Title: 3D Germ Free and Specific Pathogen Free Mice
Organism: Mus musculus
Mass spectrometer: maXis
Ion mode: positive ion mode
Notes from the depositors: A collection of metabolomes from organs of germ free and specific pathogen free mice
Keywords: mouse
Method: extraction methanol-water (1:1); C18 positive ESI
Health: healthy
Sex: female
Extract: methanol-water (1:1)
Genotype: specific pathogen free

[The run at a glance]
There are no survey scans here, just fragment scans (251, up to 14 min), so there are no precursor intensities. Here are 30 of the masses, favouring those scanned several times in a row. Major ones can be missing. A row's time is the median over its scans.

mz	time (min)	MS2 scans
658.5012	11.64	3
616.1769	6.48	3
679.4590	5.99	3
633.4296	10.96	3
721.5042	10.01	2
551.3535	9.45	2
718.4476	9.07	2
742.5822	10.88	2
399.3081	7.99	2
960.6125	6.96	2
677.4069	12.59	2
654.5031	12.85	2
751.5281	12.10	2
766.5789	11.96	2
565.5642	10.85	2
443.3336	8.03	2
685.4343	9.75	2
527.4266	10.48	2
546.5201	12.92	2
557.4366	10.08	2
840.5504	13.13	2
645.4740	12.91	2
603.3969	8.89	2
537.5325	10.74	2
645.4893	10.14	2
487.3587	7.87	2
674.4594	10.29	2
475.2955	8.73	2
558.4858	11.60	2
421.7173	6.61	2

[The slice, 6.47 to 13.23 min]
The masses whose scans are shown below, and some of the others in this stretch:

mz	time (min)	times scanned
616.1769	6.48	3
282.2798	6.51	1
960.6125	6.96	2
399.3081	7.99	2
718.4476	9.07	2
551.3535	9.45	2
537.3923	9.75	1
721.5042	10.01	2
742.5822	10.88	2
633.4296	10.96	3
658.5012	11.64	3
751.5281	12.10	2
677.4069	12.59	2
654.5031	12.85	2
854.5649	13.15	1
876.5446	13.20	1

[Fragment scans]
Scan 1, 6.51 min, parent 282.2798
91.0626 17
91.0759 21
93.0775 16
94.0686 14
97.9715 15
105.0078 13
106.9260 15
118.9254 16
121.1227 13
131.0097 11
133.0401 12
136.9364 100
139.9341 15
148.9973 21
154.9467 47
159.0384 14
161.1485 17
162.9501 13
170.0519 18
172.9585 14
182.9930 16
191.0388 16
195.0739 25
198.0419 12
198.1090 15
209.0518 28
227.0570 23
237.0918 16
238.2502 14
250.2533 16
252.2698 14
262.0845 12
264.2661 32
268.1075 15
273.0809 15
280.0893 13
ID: Losses from the precursor: CH2O to 252.2698, CH4O to 250.2533. No formula scored well. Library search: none.

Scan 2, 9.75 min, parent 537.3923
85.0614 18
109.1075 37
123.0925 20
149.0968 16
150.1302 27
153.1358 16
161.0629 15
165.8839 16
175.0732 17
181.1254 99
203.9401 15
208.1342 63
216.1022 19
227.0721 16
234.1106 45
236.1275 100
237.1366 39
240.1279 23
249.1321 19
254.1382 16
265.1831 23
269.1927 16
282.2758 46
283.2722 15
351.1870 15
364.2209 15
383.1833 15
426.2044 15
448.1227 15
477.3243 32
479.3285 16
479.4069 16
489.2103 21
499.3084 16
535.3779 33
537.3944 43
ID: Small ions: 149.0968 C10H13O+, 123.0925 C7H11N2+. No formula scored well. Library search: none.

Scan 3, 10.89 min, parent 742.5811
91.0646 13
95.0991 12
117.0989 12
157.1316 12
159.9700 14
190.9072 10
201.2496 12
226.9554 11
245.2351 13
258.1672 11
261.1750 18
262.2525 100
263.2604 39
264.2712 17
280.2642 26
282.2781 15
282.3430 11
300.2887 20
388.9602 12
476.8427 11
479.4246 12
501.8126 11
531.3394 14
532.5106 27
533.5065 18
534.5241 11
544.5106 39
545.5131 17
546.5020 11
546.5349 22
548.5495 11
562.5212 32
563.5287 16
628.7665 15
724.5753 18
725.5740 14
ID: C42H80NO9+; most likely C42H79NO9 as [M+H]+. No structure assigned. Likely class: Sphingolipids.
Annotated peaks: 262.2525 C18H32N+; 280.2642 C18H34NO+; 282.2781 C18H36NO+; 300.2887 C18H38NO2+; 531.3394 C27H49NO9+•; 532.5106 C35H66NO2+; 533.5065 C39H65+; 534.5241 C35H68NO2+; 544.5106 C36H66NO2+; 546.5020 C39H64N+; 562.5212 C36H68NO3+; 724.5753 C42H78NO8+

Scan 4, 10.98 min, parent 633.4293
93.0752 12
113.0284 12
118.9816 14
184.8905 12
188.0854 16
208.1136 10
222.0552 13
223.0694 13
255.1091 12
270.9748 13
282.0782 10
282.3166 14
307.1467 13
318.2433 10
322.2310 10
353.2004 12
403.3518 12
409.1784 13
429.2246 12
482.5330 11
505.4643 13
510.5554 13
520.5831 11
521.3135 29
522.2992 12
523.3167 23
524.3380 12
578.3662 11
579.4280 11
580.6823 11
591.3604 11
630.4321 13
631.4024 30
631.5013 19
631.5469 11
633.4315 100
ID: Tentative composition C35H62NaO8+. This scan alone may not settle the call. Some main peaks are unassigned, so the spectrum may be mixed.

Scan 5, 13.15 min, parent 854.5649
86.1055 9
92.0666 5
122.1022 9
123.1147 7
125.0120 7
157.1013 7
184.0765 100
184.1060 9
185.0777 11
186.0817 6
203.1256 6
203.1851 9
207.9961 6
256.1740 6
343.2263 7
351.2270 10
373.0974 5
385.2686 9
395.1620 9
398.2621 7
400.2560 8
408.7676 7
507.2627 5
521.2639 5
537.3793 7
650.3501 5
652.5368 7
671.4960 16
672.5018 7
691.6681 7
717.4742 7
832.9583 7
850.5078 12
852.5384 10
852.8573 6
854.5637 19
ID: Tentatively the lipid PC 42:10 (C50H80NO8P, [M+H]+).
Annotated peaks: 157.1013 C12H13+; 184.0765 C12H10NO+; 373.0974 C23H18O3P+; 521.2639 C28H42O7P+; 854.5637 C50H81NO8P+ precursor

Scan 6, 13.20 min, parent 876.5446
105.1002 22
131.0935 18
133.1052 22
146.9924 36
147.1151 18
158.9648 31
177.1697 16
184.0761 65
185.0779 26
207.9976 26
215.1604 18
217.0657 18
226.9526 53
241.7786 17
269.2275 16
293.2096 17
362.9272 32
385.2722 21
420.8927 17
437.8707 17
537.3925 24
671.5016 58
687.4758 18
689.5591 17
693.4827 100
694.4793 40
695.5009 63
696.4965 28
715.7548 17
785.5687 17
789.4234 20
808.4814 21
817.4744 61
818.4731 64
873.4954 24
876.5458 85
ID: Comes out with scan 5, and together they fit one molecule, C50H80NO8P, as [M+H]+ there and [M+Na]+ here. Tentatively the lipid PC 42:10 (C50H80NO8P, [M+Na]+). Another ion of the same compound would help confirm this.
Annotated peaks: 184.0761 C12H10NO+; 207.9976 C3H8NNaO6P+; 217.0657 C16H9O+; 269.2275 C20H29+; 817.4744 C47H71NaO8P+; 818.4731 C46H70NNaO8P+; 876.5458 C50H80NNaO8P+ precursor

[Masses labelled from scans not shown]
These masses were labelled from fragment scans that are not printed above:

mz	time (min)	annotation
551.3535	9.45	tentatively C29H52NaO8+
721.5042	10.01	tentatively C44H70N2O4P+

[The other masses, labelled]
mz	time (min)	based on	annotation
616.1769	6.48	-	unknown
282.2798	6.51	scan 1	unknown
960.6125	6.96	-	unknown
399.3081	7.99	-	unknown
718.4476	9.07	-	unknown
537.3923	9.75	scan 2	unknown
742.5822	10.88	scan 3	probably C42H79NO9 [M+H]+
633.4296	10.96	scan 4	tentatively C35H62NaO8+ (the spectrum may be mixed)
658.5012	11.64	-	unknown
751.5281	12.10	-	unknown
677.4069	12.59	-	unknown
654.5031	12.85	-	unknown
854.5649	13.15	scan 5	tentatively PC 42:10, C50H80NO8P [M+H]+
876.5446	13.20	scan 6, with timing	probably [M+Na]+ of the molecule that gives 854.5649 (tentatively PC 42:10)

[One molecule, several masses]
- At 13.15 min, 2 masses probably come from one molecule, tentatively PC 42:10 (C50H80NO8P): 854.5649 [M+H]+ and 876.5446 [M+Na]+.